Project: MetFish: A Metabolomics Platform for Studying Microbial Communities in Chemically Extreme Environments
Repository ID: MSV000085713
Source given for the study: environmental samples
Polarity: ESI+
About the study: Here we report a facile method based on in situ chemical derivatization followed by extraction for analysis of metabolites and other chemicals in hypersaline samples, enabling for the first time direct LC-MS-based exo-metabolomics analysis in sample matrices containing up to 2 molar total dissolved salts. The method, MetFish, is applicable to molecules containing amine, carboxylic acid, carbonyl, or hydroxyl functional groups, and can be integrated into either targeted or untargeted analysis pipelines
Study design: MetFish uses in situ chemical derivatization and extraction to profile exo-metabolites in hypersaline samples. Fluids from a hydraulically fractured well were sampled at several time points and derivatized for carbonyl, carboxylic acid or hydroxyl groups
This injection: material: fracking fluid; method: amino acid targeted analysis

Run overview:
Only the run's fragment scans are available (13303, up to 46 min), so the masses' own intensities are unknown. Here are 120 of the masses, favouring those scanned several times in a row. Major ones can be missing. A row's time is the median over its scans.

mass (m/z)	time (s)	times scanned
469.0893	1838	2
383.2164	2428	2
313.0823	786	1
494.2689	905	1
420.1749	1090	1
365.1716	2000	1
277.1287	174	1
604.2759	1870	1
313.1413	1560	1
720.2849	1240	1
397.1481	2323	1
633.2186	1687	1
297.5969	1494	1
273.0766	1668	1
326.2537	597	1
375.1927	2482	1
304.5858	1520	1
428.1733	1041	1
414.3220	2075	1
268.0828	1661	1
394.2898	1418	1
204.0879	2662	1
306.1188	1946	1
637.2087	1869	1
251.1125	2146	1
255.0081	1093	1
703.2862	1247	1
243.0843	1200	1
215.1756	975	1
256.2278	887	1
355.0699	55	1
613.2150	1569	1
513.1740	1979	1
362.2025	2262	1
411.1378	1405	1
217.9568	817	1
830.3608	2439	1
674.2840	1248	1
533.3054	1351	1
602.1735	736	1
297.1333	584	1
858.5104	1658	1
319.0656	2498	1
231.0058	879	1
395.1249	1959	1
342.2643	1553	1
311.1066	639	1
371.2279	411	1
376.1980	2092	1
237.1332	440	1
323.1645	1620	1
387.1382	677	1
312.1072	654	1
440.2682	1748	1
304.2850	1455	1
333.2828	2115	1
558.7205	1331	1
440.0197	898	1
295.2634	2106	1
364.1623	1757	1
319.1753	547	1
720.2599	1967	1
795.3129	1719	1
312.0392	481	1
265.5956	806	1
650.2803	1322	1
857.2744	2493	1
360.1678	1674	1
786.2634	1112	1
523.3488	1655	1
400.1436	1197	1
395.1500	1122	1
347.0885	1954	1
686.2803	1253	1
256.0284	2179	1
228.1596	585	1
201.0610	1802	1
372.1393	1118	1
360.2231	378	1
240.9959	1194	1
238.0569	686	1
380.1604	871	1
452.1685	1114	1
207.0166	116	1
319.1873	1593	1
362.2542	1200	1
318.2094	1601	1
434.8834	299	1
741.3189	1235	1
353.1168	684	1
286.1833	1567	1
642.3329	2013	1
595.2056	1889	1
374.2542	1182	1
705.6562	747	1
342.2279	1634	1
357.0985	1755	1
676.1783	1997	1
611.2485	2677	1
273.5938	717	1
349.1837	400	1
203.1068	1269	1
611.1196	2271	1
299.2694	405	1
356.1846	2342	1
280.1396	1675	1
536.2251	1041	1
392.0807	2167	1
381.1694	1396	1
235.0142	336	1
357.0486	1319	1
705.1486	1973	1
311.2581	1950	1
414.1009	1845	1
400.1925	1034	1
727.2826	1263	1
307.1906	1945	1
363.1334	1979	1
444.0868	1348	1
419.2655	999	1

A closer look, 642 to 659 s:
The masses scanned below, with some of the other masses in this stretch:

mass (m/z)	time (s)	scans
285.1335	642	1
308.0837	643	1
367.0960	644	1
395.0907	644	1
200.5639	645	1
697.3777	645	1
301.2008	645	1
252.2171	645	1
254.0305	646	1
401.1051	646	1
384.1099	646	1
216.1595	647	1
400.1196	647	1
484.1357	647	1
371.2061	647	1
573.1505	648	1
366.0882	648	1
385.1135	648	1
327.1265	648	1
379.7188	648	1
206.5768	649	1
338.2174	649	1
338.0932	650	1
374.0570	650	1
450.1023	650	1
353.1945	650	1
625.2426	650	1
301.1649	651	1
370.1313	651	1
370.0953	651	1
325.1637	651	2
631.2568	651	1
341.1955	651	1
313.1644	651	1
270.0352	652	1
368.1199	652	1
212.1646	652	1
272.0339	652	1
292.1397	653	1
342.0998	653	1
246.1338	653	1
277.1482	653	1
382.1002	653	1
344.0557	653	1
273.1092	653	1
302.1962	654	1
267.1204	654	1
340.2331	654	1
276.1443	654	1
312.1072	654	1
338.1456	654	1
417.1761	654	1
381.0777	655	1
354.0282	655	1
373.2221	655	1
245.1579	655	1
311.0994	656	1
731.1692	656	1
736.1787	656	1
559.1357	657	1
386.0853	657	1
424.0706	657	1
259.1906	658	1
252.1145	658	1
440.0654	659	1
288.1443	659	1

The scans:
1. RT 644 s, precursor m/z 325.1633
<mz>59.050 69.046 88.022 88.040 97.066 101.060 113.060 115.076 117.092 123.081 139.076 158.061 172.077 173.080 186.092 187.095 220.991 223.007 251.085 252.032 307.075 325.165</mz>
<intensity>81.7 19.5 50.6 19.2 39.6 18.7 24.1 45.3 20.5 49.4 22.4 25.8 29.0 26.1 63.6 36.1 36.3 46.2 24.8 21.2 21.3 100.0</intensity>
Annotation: C15H26NaO6+; most likely C15H26O6 as [M+Na]+. No structure assigned. Another ion of the same compound would help confirm this. (p = 0.86).
Fragment ions:
- 59.050 = C3H7O+
- 97.066 = C6H9O+
- 101.060 = C5H9O2+
- 113.060 = C6H9O2+
- 115.076 = C6H11O2+
- 117.092 = C6H13O2+
- 123.081 = C8H11O+
- 139.076 = C8H11O2+ loss of C7H15NaO4
- 173.080 = C6H14NaO4+ loss of C9H12O2
- 187.095 = C7H16NaO4+ loss of C8H10O2
- 325.165 = C15H26NaO6+ precursor

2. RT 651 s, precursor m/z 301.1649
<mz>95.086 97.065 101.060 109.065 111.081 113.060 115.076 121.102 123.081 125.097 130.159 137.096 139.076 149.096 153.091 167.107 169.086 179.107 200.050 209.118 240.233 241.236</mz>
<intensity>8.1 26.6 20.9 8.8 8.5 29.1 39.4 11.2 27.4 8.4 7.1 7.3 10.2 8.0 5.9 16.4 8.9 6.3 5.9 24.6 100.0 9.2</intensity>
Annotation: Losses from the precursor: C6H12O6 to 121.102. Low-mass fragments fit 130.159 C8H20N+, 125.097 C8H13O+, 123.081 C8H11O+, 121.102 C9H13+, 115.076 C6H11O2+, 113.060 C6H9O2+, 111.081 C7H11O+, 109.065 C7H9O+, 101.060 C5H9O2+, 97.065 C6H9O+, 95.086 C7H11+. Formula: undetermined. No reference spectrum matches.

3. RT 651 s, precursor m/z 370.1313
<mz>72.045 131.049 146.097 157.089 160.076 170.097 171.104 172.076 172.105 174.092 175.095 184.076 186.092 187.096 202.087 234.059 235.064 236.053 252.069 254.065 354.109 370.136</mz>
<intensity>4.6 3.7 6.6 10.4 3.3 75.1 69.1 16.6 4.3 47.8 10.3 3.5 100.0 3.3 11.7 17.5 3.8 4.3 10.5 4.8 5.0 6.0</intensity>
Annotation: Low-mass fragments fit 146.097 C10H12N+. Candidate ion formulas, none certain: C17H24NO6S+ 0.10. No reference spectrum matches.

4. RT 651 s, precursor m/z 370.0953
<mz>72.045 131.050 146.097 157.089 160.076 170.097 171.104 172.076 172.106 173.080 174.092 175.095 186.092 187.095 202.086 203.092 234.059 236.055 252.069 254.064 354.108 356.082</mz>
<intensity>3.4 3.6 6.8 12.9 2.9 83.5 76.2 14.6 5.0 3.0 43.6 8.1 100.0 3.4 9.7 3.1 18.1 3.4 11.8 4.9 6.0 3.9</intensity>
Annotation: Low-mass fragments fit 146.097 C10H12N+. Formula: undetermined. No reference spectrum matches.

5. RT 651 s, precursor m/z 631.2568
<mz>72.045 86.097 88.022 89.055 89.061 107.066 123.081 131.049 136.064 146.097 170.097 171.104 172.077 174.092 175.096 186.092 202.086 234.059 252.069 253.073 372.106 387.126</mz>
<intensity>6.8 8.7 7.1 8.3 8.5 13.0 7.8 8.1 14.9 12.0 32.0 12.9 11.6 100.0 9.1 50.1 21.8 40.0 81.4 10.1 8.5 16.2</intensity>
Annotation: Low-mass fragments fit 146.097 C10H12N+, 123.081 C8H11O+, 89.061 C4H9O2+, 86.097 C5H12N+, 72.045 C3H6NO+. Formula: undetermined. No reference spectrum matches.

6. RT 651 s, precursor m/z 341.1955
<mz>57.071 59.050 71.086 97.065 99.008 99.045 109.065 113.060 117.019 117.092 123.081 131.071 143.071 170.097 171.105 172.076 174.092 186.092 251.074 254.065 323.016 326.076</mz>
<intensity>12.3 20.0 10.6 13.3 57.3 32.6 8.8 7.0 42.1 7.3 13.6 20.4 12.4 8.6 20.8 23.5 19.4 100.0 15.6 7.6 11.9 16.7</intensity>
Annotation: Tentative composition C18H29O6+. (p = 0.53).
Fragment ions:
- 57.071 = C4H9+
- 59.050 = C3H7O+
- 71.086 = C5H11+
- 97.065 = C6H9O+
- 99.008 = C4H3O3+
- 99.045 = C5H7O2+
- 109.065 = C7H9O+
- 113.060 = C6H9O2+
- 117.019 = C4H5O4+
- 117.092 = C6H13O2+
- 123.081 = C8H11O+
- 131.071 = C6H11O3+
- 143.071 = C7H11O3+ loss of C11H18O3

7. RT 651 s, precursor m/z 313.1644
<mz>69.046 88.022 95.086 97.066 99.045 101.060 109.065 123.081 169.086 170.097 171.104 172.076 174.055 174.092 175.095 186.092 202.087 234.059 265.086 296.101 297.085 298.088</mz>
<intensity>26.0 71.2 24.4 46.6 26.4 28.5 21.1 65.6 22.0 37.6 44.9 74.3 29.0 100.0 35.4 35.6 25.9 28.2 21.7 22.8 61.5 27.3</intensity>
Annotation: Low-mass fragments fit 123.081 C8H11O+, 109.065 C7H9O+, 101.060 C5H9O2+, 99.045 C5H7O2+, 97.066 C6H9O+, 95.086 C7H11+, 69.046 C3H5N2+. Formula: undetermined. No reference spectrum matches.

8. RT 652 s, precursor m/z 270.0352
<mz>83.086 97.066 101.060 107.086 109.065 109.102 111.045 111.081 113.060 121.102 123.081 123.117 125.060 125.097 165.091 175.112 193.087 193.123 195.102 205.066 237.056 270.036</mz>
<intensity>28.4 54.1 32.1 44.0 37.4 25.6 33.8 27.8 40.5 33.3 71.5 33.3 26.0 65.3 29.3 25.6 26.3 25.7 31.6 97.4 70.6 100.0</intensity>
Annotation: Candidate ion formulas, none certain: C12H13ClNO2S+ 0.64. If right, neutral C12H12ClNO2S, [M+H]+. Under C12H13ClNO2S+: fragments: 165.091 C10H13O2+, 125.060 C7H9O2+, 123.081 C8H11O+, 121.102 C9H13+, 113.060 C6H9O2+, 111.081 C7H11O+, 111.045 C6H7O2+, 109.065 C7H9O+, 107.086 C8H11+, 101.060 C5H9O2+, 97.066 C6H9O+, 83.086 C6H11+. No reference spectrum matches.

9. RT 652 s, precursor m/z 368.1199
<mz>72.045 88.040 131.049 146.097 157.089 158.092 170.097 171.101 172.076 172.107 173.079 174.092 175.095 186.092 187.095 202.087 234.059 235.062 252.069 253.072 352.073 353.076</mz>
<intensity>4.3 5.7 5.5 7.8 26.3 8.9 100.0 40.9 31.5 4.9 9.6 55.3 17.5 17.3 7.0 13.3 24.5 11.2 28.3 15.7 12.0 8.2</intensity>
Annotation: Low-mass fragments fit 146.097 C10H12N+, 88.040 C3H6NO2+. Formula: undetermined. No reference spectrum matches.

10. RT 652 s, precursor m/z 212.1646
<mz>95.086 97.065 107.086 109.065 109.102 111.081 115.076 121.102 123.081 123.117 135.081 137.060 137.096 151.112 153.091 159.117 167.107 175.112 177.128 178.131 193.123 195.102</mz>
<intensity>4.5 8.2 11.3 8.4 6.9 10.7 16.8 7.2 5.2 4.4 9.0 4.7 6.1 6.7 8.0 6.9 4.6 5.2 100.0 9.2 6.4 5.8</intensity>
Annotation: C12H22NO2+; most likely C12H18O2 as [M+NH4]+. No structure assigned. (p = 0.99).
Fragment ions:
- 95.086 = C7H11+ loss of C5H11NO2
- 97.065 = C6H9O+ loss of C6H13NO
- 107.086 = C8H11+ loss of C4H11NO2
- 109.065 = C7H9O+ loss of C5H13NO
- 109.102 = C8H13+ loss of C4H9NO2
- 111.081 = C7H11O+ loss of C5H11NO
- 115.076 = C6H11O2+ loss of C6H11N
- 121.102 = C9H13+ loss of C3H9NO2
- 123.081 = C8H11O+ loss of C4H11NO
- 123.117 = C9H15+ loss of C3H7NO2
- 135.081 = C9H11O+
- 137.096 = C9H13O+ loss of C3H9NO
- 151.112 = C10H15O+ loss of C2H7NO
- 153.091 = C9H13O2+ loss of C3H9N
- 159.117 = C12H15+ loss of 2 H2O + NH3
- 167.107 = C10H15O2+ loss of C2H7N
- 177.128 = C12H17O+ loss of H2O + NH3

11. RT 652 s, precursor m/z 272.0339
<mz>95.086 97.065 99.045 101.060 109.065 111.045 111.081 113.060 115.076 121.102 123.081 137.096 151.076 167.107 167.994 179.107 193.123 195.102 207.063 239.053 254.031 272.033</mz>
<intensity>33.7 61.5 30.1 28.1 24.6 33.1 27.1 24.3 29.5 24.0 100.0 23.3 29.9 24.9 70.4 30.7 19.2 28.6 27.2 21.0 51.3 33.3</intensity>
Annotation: Low-mass fragments fit 123.081 C8H11O+, 113.060 C6H9O2+, 111.045 C6H7O2+, 109.065 C7H9O+, 101.060 C5H9O2+, 99.045 C5H7O2+, 97.065 C6H9O+. Formula: undetermined. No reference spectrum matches.

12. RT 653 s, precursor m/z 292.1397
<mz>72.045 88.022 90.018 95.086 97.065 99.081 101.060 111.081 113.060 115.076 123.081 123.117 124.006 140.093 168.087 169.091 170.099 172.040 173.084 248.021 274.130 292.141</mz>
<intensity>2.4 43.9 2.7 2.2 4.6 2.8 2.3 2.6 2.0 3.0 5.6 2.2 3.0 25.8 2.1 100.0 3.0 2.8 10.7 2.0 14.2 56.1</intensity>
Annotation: Losses from the precursor: H2O to 274.130. Low-mass fragments fit 123.081 C8H11O+. Formula: undetermined. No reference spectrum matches.

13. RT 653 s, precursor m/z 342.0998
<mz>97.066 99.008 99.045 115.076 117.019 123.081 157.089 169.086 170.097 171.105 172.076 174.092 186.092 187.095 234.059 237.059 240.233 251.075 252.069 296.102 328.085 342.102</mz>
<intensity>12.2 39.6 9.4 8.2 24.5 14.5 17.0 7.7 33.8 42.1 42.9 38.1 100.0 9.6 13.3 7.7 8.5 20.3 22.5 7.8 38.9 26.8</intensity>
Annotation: Low-mass fragments fit 115.076 C6H11O2+, 99.045 C5H7O2+, 99.008 C4H3O3+, 97.066 C6H9O+. Formula: undetermined. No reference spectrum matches.

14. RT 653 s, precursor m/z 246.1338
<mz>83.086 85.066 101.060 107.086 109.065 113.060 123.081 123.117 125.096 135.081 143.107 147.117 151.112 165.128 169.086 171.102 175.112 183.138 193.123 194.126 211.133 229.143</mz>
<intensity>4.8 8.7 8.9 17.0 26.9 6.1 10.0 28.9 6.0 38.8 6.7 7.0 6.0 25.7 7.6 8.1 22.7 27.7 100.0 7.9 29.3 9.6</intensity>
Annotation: Low-mass fragments fit 123.081 C8H11O+, 113.060 C6H9O2+, 109.065 C7H9O+, 107.086 C8H11+, 101.060 C5H9O2+, 85.066 C5H9O+. Formula: undetermined. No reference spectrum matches.

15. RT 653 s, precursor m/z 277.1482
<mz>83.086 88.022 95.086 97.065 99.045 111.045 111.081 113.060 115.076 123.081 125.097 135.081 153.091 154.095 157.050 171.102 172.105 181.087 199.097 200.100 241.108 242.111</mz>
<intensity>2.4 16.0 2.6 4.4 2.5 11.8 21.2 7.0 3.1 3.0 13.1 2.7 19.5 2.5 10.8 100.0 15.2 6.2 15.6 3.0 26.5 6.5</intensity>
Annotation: C12H22NO6+; most likely C12H18O6 as [M+NH4]+. No structure assigned. The selected precursor is its M+1 isotope peak. (p = 0.85)

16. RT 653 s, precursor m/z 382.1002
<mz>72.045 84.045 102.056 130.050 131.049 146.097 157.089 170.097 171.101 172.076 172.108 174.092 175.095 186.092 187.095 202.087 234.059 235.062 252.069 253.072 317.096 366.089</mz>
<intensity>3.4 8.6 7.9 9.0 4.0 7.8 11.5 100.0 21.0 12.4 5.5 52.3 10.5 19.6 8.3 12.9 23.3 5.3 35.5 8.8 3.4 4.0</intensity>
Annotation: Low-mass fragments fit 146.097 C10H12N+, 130.050 C5H8NO3+, 102.056 C4H8NO2+, 84.045 C4H6NO+. Formula: undetermined. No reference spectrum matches.

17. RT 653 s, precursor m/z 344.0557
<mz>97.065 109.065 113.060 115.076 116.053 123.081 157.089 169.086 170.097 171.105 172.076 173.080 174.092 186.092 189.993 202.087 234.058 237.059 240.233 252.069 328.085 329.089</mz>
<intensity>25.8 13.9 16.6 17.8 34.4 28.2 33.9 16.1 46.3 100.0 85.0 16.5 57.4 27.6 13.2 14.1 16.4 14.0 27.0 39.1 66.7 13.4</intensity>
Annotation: Low-mass fragments fit 123.081 C8H11O+, 115.076 C6H11O2+, 113.060 C6H9O2+, 109.065 C7H9O+, 97.065 C6H9O+. Formula: undetermined. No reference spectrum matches.

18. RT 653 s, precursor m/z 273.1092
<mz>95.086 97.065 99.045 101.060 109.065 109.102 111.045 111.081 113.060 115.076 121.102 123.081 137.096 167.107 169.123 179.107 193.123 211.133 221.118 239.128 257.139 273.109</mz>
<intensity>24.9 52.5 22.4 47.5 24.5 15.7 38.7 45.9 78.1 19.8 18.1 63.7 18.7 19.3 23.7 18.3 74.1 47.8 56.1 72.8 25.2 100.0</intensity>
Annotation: Low-mass fragments fit 123.081 C8H11O+, 121.102 C9H13+, 115.076 C6H11O2+, 113.060 C6H9O2+, 111.081 C7H11O+, 111.045 C6H7O2+, 109.102 C8H13+, 109.065 C7H9O+, 101.060 C5H9O2+, 99.045 C5H7O2+, 97.065 C6H9O+, 95.086 C7H11+. Formula: undetermined. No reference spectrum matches.

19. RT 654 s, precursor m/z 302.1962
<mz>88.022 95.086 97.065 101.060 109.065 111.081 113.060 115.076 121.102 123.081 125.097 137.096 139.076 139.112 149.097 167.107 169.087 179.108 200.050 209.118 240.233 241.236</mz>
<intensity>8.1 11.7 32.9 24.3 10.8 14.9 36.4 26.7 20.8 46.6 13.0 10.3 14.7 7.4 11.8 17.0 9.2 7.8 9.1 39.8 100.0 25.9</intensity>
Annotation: C15H28NO5+; most likely C15H24O5 as [M+NH4]+. No structure assigned. (p = 0.94).
Fragment ions:
- 95.086 = C7H11+
- 97.065 = C6H9O+
- 101.060 = C5H9O2+
- 109.065 = C7H9O+ loss of C8H19NO4
- 111.081 = C7H11O+ loss of C8H17NO4
- 113.060 = C6H9O2+ loss of C9H19NO3
- 115.076 = C6H11O2+ loss of C9H17NO3
- 121.102 = C9H13+ loss of C6H15NO5
- 123.081 = C8H11O+ loss of C7H17NO4
- 125.097 = C8H13O+ loss of C7H15NO4
- 137.096 = C9H13O+ loss of C6H15NO4
- 139.076 = C8H11O2+ loss of C7H17NO3
- 139.112 = C9H15O+ loss of C6H13NO4
- 149.097 = C10H13O+
- 167.107 = C10H15O2+ loss of C5H13NO3
- 169.087 = C9H13O3+ loss of C6H15NO2
- 209.118 = C12H17O3+

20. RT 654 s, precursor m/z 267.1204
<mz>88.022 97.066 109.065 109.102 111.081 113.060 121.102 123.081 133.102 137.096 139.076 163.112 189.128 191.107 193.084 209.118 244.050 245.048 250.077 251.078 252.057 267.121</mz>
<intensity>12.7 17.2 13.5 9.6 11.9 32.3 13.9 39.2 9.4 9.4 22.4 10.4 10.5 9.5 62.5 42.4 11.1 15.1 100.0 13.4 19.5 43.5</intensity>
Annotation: Tentative composition C12H20NaO5+. Another ion of the same compound would help confirm this. (p = 0.74).
Fragment ions:
- 97.066 = C6H9O+ loss of C6H11NaO4
- 109.065 = C7H9O+ loss of C5H11NaO4
- 109.102 = C8H13+ loss of C4H7NaO5
- 111.081 = C7H11O+ loss of C5H9NaO4
- 113.060 = C6H9O2+ loss of C6H11NaO3
- 121.102 = C9H13+ loss of C3H7NaO5
- 123.081 = C8H11O+ loss of C4H9NaO4
- 133.102 = C10H13+
- 137.096 = C9H13O+ loss of C3H7NaO4
- 139.076 = C8H11O2+ loss of C4H9NaO3
- 163.112 = C11H15O+
- 191.107 = C12H15O2+
- 193.084 = C9H14NaO3+ loss of C3H6O2
- 209.118 = C12H17O3+
- 267.121 = C12H20NaO5+ precursor

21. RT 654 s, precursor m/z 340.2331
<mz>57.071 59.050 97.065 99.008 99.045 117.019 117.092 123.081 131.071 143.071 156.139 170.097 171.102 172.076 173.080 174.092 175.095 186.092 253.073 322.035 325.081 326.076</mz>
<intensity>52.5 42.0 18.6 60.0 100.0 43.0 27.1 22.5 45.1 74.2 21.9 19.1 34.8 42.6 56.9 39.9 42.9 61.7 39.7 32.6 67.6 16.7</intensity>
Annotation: Low-mass fragments fit 131.071 C6H11O3+, 123.081 C8H11O+, 117.092 C6H13O2+, 99.045 C5H7O2+, 99.008 C4H3O3+, 97.065 C6H9O+, 59.050 C3H7O+, 57.071 C4H9+. Formula: undetermined. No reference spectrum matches.

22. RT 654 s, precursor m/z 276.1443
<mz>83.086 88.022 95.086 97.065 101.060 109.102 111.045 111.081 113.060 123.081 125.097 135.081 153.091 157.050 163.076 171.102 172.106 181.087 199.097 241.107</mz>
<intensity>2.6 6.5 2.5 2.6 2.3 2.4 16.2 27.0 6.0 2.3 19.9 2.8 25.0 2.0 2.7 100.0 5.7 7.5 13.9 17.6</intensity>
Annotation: C12H22NO6+; most likely C12H18O6 as [M+NH4]+. No structure assigned. (p = 0.98).
Fragment ions:
- 111.045 = C6H7O2+ loss of C6H15NO4
- 111.081 = C7H11O+ loss of C5H11NO5
- 113.060 = C6H9O2+ loss of C6H13NO4
- 125.097 = C8H13O+ loss of C4H9NO5
- 153.091 = C9H13O2+ loss of C3H9NO4
- 181.087 = C10H13O3+
- 199.097 = C10H15O4+ loss of C2H7NO2
- 241.107 = C12H17O5+ loss of H2O + NH3

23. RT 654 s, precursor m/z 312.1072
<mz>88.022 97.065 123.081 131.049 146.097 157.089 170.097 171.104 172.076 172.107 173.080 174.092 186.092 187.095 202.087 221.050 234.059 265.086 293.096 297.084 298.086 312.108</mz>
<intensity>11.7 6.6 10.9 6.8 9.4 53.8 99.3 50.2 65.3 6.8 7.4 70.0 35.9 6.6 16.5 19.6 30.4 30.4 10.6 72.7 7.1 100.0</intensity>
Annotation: Low-mass fragments fit 146.097 C10H12N+, 97.065 C6H9O+. Formula: undetermined. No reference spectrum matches.

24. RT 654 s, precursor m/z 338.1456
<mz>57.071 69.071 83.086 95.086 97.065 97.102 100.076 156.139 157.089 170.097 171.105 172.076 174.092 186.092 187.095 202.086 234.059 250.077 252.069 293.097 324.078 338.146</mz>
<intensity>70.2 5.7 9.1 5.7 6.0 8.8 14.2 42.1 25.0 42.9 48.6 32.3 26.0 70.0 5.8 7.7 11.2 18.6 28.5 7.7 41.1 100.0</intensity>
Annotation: Candidate ion formulas, none certain: C13H24NO9+ 0.57. Under C13H24NO9+: fragments: 202.086 C12H12NO2+, 186.092 C12H12NO+, 172.076 C11H10NO+, 156.139 C9H18NO+, 97.102 C7H13+, 97.065 C6H9O+, 95.086 C7H11+, 83.086 C6H11+, 69.071 C5H9+, 57.071 C4H9+. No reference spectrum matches.

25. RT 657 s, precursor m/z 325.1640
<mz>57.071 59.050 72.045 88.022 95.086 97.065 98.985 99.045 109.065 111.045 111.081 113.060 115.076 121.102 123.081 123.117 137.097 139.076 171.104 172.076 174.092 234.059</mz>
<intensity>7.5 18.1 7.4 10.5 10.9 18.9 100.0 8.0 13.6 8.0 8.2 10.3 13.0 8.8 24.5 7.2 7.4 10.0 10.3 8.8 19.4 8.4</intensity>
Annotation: Low-mass fragments fit 137.097 C9H13O+, 123.117 C9H15+, 123.081 C8H11O+, 121.102 C9H13+, 115.076 C6H11O2+, 113.060 C6H9O2+, 111.081 C7H11O+, 111.045 C6H7O2+, 109.065 C7H9O+, 99.045 C5H7O2+, 97.065 C6H9O+, 95.086 C7H11+, 72.045 C3H6NO+, 59.050 C3H7O+, 57.071 C4H9+. Formula: undetermined. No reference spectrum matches.

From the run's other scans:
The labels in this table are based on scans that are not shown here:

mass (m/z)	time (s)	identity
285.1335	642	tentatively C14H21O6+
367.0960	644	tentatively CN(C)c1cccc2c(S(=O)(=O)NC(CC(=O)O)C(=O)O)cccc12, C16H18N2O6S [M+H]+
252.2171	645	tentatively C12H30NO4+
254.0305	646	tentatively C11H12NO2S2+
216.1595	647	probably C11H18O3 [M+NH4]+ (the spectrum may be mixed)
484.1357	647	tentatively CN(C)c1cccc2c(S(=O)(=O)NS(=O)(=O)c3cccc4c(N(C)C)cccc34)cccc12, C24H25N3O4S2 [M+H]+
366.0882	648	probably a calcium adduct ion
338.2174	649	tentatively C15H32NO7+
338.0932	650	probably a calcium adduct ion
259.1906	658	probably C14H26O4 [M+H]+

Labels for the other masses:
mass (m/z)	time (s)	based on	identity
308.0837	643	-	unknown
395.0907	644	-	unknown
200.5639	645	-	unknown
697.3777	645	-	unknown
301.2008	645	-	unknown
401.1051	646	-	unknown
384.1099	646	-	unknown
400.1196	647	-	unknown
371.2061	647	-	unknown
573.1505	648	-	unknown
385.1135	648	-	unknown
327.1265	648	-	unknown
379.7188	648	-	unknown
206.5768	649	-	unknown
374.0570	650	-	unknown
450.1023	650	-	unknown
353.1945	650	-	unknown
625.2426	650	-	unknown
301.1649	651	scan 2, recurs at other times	unknown (perhaps background, or a peak's tail)
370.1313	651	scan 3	unknown
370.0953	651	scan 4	unknown
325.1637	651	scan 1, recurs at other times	probably C15H26O6 [M+Na]+ (perhaps background, or a peak's tail)
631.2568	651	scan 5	unknown
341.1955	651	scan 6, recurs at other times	tentatively C18H29O6+ (perhaps background, or a peak's tail)
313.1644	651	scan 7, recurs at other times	unknown (perhaps background, or a peak's tail)
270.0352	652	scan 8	unknown
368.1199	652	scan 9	unknown
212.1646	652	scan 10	probably C12H18O2 [M+NH4]+
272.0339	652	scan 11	unknown
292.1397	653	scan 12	unknown
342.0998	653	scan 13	unknown
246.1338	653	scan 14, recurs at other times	unknown (perhaps background, or a peak's tail)
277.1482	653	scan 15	perhaps an isotope peak of C12H22NO6+
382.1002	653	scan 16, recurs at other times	unknown (perhaps background, or a peak's tail)
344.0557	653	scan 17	unknown
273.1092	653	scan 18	unknown
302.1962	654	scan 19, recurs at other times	probably C15H24O5 [M+NH4]+ (perhaps background, or a peak's tail)
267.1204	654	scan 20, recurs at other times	tentatively C12H20NaO5+ (perhaps background, or a peak's tail)
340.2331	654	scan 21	unknown
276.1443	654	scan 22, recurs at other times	probably C12H18O6 [M+NH4]+ (perhaps background, or a peak's tail)
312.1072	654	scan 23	unknown
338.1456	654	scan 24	unknown
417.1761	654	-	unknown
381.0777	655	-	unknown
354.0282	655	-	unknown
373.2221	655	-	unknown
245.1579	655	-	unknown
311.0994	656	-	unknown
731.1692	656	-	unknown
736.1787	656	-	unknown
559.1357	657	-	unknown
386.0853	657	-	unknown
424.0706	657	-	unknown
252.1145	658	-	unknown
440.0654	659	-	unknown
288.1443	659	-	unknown